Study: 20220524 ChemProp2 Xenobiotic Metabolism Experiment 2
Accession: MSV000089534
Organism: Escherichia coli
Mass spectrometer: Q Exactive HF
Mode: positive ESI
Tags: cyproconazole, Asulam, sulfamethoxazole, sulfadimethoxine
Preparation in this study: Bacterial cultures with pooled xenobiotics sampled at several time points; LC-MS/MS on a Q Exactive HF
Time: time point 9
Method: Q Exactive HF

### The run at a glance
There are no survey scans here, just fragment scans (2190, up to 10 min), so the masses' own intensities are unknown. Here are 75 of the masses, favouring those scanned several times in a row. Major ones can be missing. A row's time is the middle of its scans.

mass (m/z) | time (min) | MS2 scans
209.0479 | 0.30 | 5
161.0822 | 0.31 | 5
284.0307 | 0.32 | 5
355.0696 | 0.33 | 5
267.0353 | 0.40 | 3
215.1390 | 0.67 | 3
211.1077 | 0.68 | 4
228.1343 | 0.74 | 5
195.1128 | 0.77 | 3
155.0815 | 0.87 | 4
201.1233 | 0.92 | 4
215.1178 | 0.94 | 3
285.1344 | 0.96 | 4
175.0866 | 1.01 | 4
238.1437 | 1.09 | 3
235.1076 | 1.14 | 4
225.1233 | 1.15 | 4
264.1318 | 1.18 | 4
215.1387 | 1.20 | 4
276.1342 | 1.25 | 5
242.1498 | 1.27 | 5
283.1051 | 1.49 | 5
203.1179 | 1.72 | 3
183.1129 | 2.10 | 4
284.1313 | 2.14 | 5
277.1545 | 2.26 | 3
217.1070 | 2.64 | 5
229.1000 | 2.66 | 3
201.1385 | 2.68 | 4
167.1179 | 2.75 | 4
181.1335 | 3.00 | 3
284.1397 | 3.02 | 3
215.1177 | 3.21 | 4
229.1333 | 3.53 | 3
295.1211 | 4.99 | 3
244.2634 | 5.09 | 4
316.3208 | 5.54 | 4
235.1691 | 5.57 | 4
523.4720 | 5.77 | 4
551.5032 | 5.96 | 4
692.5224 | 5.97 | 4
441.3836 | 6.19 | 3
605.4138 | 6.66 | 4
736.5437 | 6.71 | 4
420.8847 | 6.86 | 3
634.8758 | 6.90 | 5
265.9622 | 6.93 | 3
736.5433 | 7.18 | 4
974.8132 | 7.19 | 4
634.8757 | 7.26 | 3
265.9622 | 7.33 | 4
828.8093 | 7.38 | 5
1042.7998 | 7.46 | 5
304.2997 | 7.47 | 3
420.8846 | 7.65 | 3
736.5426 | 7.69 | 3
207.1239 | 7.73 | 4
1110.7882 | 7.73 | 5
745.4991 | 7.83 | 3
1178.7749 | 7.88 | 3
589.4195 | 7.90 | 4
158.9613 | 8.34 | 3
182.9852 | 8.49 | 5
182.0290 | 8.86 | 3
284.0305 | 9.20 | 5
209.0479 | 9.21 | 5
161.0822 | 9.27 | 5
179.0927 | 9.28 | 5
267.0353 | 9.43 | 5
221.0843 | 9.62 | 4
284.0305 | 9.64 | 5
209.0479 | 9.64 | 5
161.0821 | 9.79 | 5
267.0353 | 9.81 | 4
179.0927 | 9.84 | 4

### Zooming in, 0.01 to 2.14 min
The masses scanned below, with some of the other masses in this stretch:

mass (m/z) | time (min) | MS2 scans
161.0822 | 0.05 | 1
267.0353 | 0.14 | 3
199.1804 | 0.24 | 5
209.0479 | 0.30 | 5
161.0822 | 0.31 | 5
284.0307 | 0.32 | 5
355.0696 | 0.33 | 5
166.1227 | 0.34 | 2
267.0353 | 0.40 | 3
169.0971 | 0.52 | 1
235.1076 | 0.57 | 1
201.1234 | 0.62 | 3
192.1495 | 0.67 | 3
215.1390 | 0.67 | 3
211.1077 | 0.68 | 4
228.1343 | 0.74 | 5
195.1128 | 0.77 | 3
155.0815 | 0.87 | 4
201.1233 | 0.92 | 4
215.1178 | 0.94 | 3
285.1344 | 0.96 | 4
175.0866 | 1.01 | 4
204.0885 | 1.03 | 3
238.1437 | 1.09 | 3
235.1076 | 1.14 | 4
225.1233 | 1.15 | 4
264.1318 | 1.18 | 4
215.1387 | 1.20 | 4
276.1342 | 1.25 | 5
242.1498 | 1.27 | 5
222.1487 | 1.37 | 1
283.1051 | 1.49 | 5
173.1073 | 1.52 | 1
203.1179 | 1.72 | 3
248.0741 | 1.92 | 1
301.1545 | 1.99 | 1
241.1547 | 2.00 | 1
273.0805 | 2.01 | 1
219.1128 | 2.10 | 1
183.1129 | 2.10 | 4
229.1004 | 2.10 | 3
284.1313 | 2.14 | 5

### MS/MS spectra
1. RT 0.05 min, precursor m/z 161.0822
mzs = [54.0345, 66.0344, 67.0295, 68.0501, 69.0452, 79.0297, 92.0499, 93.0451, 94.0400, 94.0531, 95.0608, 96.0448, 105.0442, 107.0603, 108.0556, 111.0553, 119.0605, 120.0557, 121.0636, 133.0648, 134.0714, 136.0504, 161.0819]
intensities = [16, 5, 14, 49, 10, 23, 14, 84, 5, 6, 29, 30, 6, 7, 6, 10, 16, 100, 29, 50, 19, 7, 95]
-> Composition C8H9N4+; not identified further. Confidence 1.00.
Annotated peaks:
- 161.0819 = precursor
- 134.0714 = C7H8N3+ (loss of HCN)
- 121.0636 = C6H7N3+•
- 120.0557 = C6H6N3+ (loss of C2H3N)
- 119.0605 = C7H7N2+ (loss of CH2N2)
- 108.0556 = C5H6N3+ (loss of C3H3N)
- 107.0603 = C6H7N2+ (loss of C2H2N2)
- 105.0442 = C6H5N2+ (loss of C2H4N2)
- 95.0608 = C5H7N2+ (loss of C3H2N2)
- 94.0400 = C4H4N3+ (loss of C4H5N)
- 93.0451 = C5H5N2+ (loss of C3H4N2)
- 92.0499 = C6H6N+ (loss of C2H3N3)
- 79.0297 = C4H3N2+ (loss of C4H6N2)
- 69.0452 = C3H5N2+ (loss of C5H4N2)
- 68.0501 = C4H6N+ (loss of C4H3N3)
- 67.0295 = C3H3N2+ (loss of C5H6N2)
- 66.0344 = C4H4N+ (loss of C4H5N3)
- 54.0345 = C3H4N+

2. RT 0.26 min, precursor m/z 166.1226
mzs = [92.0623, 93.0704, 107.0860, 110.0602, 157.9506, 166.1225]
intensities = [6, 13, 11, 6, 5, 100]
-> Composition C10H16NO+; not identified further. Confidence 1.00.
Annotated peaks:
- 166.1225 = precursor
- 110.0602 = C6H8NO+ (loss of C4H8)
- 107.0860 = C8H11+ (loss of C2H5NO)
- 93.0704 = C7H9+ (loss of C3H7NO)
- 92.0623 = C7H8+•

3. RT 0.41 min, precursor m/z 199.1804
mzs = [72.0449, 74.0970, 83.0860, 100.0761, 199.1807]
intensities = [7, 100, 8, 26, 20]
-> Ion C11H23N2O+, likely [M+H]+ of C11H22N2O; structure open. Confidence 0.96. Likely class: Organic carbonic acids and derivatives.
Annotated peaks:
- 199.1807 = precursor
- 100.0761 = C5H10NO+ (loss of C6H13N)
- 83.0860 = C6H11+
- 74.0970 = C4H12N+
- 72.0449 = C3H6NO+
Candidates for C11H22N2O [M+H]+, with the chance of each:
- 3-cyclohexyl-1,1-diethylurea, CCN(CC)C(=O)NC1CCCCC1 0.20
- something else 0.80

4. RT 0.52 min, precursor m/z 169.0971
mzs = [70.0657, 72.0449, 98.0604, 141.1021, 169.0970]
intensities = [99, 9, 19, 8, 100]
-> Composition C8H13N2O2+; not identified further. Confidence 1.00. Likely class: Carboxylic acids and derivatives. Possibly formed in the source.
Annotated peaks:
- 169.0970 = precursor
- 141.1021 = C7H13N2O+ (loss of CO)
- 98.0604 = C5H8NO+ (loss of C3H5NO)
- 72.0449 = C3H6NO+ (loss of C5H7NO)
- 70.0657 = C4H8N+ (loss of C4H5NO2)

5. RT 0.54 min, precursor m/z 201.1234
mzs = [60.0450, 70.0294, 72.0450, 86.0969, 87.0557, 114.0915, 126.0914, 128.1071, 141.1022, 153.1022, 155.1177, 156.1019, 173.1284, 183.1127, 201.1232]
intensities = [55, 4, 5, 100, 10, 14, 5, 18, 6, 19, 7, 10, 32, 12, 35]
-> Ion C9H17N2O3+, likely [M+H]+ of C9H16N2O3; structure open. Confidence 0.90. Likely class: Carboxylic acids and derivatives.
Annotated peaks:
- 201.1232 = precursor
- 183.1127 = C9H15N2O2+ (loss of H2O)
- 173.1284 = C8H17N2O2+ (loss of CO)
- 156.1019 = C8H14NO2+ (loss of CH3NO)
- 155.1177 = C8H15N2O+ (loss of CH2O2)
- 153.1022 = C8H13N2O+ (loss of CH4O2)
- 141.1022 = C7H13N2O+ (loss of C2H4O2)
- 128.1071 = C7H14NO+ (loss of C2H3NO2)
- 126.0914 = C7H12NO+ (loss of C2H5NO2)
- 114.0915 = C6H12NO+ (loss of C3H5NO2)
- 87.0557 = C3H7N2O+
- 86.0969 = C5H12N+
- 72.0450 = C3H6NO+
- 70.0294 = C3H4NO+
- 60.0450 = C2H6NO+

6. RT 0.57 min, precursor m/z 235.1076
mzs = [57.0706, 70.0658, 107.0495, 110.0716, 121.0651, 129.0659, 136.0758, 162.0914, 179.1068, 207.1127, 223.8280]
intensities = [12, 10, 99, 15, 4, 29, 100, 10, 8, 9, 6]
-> Composition C12H15N2O3+; not identified further. Confidence 1.00. Likely class: Carboxylic acids and derivatives.
Annotated peaks:
- 207.1127 = C11H15N2O2+ (loss of CO)
- 179.1068 = C11H15O2+ (loss of CN2O)
- 162.0914 = C10H12NO+ (loss of C2H3NO2)
- 136.0758 = C8H10NO+ (loss of C4H5NO2)
- 129.0659 = C5H9N2O2+
- 121.0651 = C8H9O+
- 107.0495 = C7H7O+
- 70.0658 = C4H8N+
- 57.0706 = C4H9+

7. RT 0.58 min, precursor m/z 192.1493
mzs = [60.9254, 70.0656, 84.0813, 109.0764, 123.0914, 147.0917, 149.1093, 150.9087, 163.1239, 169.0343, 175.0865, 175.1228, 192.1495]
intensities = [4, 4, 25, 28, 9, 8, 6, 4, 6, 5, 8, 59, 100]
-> Ion C11H18N3+, likely [M+H]+ of C11H17N3; structure open. Confidence 0.99.
Annotated peaks:
- 192.1495 = precursor
- 175.1228 = C11H15N2+ (loss of NH3)
- 163.1239 = C10H15N2+ (loss of CH3N)
- 147.0917 = C9H11N2+ (loss of C2H7N)
- 123.0914 = C7H11N2+ (loss of C4H7N)
- 109.0764 = C6H9N2+ (loss of C5H9N)
- 84.0813 = C5H10N+
- 70.0656 = C4H8N+

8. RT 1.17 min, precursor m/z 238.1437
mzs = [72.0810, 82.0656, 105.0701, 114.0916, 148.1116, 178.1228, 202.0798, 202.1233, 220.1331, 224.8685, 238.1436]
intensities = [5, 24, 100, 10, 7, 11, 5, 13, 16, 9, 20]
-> Ion C13H20NO3+, likely [M+H]+ of C13H19NO3; structure open. Confidence 0.92.
Annotated peaks:
- 238.1436 = precursor
- 220.1331 = C13H18NO2+ (loss of H2O)
- 202.1233 = C13H16NO+ (loss of 2 H2O)
- 178.1228 = C11H16NO+ (loss of C2H4O2)
- 148.1116 = C10H14N+ (loss of C3H6O3)
- 114.0916 = C6H12NO+
- 105.0701 = C8H9+
- 82.0656 = C5H8N+
- 72.0810 = C4H10N+

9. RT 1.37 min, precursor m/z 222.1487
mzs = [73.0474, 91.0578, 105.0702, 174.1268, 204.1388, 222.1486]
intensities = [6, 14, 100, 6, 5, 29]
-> Ranked ion formulas (unconfirmed): C13H20NO2+ 0.91. Top candidate: [M+H]+ of C13H19NO2. Assuming C13H20NO2+: assigned product ions: 204.1388 C13H18NO+, 105.0702 C8H9+.

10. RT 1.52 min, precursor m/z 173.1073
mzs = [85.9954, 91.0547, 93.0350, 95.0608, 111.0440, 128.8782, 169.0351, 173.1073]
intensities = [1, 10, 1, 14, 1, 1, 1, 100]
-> Composition C11H13N2+; not identified further. Confidence 1.00.
Annotated peaks:
- 173.1073 = precursor
- 95.0608 = C5H7N2+ (loss of C6H6)
- 91.0547 = C7H7+ (loss of C4H6N2)

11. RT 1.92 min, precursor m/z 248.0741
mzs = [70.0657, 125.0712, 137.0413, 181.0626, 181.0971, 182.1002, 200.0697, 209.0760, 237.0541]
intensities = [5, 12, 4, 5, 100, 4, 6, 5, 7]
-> Low-mass fragments fit 125.0712 C6H9N2O+, 70.0657 C4H8N+.

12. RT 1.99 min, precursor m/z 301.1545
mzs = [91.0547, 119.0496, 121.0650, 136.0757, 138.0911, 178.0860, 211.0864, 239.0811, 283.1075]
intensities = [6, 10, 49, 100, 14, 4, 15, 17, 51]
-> Ion C17H21N2O3+, likely [M+H]+ of C17H20N2O3; structure open. Confidence 1.00. Likely class: Carboxylic acids and derivatives.
Annotated peaks:
- 239.0811 = C14H11N2O2+
- 211.0864 = C13H11N2O+ (loss of C4H10O2)
- 178.0860 = C10H12NO2+
- 138.0911 = C8H12NO+
- 136.0757 = C8H10NO+
- 121.0650 = C8H9O+
- 119.0496 = C8H7O+
- 91.0547 = C7H7+
Candidates for C17H20N2O3 [M+H]+, with the chance of each:
- NC(Cc1ccc(O)cc1)C(=O)NCCc1ccc(O)cc1 (in silico) 0.22
- something else 0.78

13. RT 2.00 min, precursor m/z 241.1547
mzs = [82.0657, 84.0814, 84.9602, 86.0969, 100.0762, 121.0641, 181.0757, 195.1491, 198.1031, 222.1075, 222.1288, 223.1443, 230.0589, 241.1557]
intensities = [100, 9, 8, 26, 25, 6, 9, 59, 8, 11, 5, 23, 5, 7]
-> Composition C12H21N2O3+; not identified further. Confidence 1.00. Likely class: Carboxylic acids and derivatives.
Annotated peaks:
- 241.1557 = precursor
- 223.1443 = C12H19N2O2+ (loss of H2O)
- 195.1491 = C11H19N2O+ (loss of CH2O2)
- 121.0641 = C8H9O+
- 100.0762 = C5H10NO+
- 86.0969 = C5H12N+
- 84.0814 = C5H10N+
- 82.0657 = C5H8N+

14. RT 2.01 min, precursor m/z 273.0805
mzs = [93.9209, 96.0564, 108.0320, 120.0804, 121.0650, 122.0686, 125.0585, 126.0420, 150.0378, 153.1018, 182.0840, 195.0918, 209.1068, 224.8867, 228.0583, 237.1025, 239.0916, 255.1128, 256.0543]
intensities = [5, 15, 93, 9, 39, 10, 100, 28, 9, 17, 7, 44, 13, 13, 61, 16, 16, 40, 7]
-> Precursor loses CH3NO to 228.0583. Low-mass fragments fit 121.0650 C8H9O+.

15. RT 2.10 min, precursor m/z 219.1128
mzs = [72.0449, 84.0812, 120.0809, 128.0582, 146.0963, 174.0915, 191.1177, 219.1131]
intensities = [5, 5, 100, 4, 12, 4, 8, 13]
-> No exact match. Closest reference: Prolylyphenylalanine, O=C(O)C(Cc1ccccc1)N=C(O)C1CCCN1 ([M+H-H2O]+ 245.1285), shifted by -26.0157 (-C2H2). That gives C12H15N2O2+. The scaffold is a hypothesis.
Annotated peaks:
- 219.1131 = precursor
- 191.1177 = C11H15N2O+ (loss of CO)
- 146.0963 = C10H12N+ (loss of C2H3NO2)
- 120.0809 = C8H10N+ (loss of C4H5NO2)
- 72.0449 = C3H6NO+

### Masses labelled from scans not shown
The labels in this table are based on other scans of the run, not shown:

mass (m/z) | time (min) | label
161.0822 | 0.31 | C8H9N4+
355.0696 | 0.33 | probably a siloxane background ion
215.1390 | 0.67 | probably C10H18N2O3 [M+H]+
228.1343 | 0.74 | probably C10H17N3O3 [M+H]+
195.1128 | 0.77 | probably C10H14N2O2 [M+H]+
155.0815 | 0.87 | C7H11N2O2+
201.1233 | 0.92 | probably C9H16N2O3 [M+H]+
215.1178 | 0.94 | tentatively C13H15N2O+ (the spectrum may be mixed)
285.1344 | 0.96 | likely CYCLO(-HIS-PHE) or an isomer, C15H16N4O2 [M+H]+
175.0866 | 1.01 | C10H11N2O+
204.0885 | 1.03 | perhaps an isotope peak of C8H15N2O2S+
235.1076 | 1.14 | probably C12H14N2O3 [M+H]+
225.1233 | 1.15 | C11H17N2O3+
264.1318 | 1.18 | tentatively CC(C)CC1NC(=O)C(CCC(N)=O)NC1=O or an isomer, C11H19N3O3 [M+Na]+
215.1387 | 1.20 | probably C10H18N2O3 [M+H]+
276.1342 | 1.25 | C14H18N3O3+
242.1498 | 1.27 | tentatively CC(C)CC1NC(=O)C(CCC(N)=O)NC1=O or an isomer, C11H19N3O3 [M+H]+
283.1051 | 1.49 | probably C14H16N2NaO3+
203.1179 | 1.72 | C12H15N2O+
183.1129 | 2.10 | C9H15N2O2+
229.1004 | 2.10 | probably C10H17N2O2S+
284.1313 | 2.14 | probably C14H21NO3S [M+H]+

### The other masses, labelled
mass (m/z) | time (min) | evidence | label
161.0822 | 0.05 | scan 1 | C8H9N4+
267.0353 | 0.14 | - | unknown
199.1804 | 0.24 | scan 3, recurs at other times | probably C11H22N2O [M+H]+ (perhaps background, or a peak's tail)
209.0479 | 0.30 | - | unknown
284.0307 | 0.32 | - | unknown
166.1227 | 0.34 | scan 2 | C10H16NO+
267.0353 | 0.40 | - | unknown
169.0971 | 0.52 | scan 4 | C8H13N2O2+
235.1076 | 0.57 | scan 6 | C12H15N2O3+
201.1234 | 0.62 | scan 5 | probably C9H16N2O3 [M+H]+
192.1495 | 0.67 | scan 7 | probably C11H17N3 [M+H]+
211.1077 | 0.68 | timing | probably [M+H-NH3]+ of the molecule that gives 228.1343 (C10H17N3O3)
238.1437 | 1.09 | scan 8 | probably C13H19NO3 [M+H]+
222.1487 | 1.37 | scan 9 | unknown
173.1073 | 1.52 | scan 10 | C11H13N2+
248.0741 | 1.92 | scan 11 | unknown
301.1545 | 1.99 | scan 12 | probably C17H20N2O3 [M+H]+
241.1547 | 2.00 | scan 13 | C12H21N2O3+
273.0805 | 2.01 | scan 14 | unknown
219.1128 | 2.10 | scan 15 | C12H15N2O2+

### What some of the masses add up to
- At 0.74 min, 2 masses probably come from one molecule, C10H17N3O3: 228.1343 [M+H]+ and 211.1077 [M+H-NH3]+.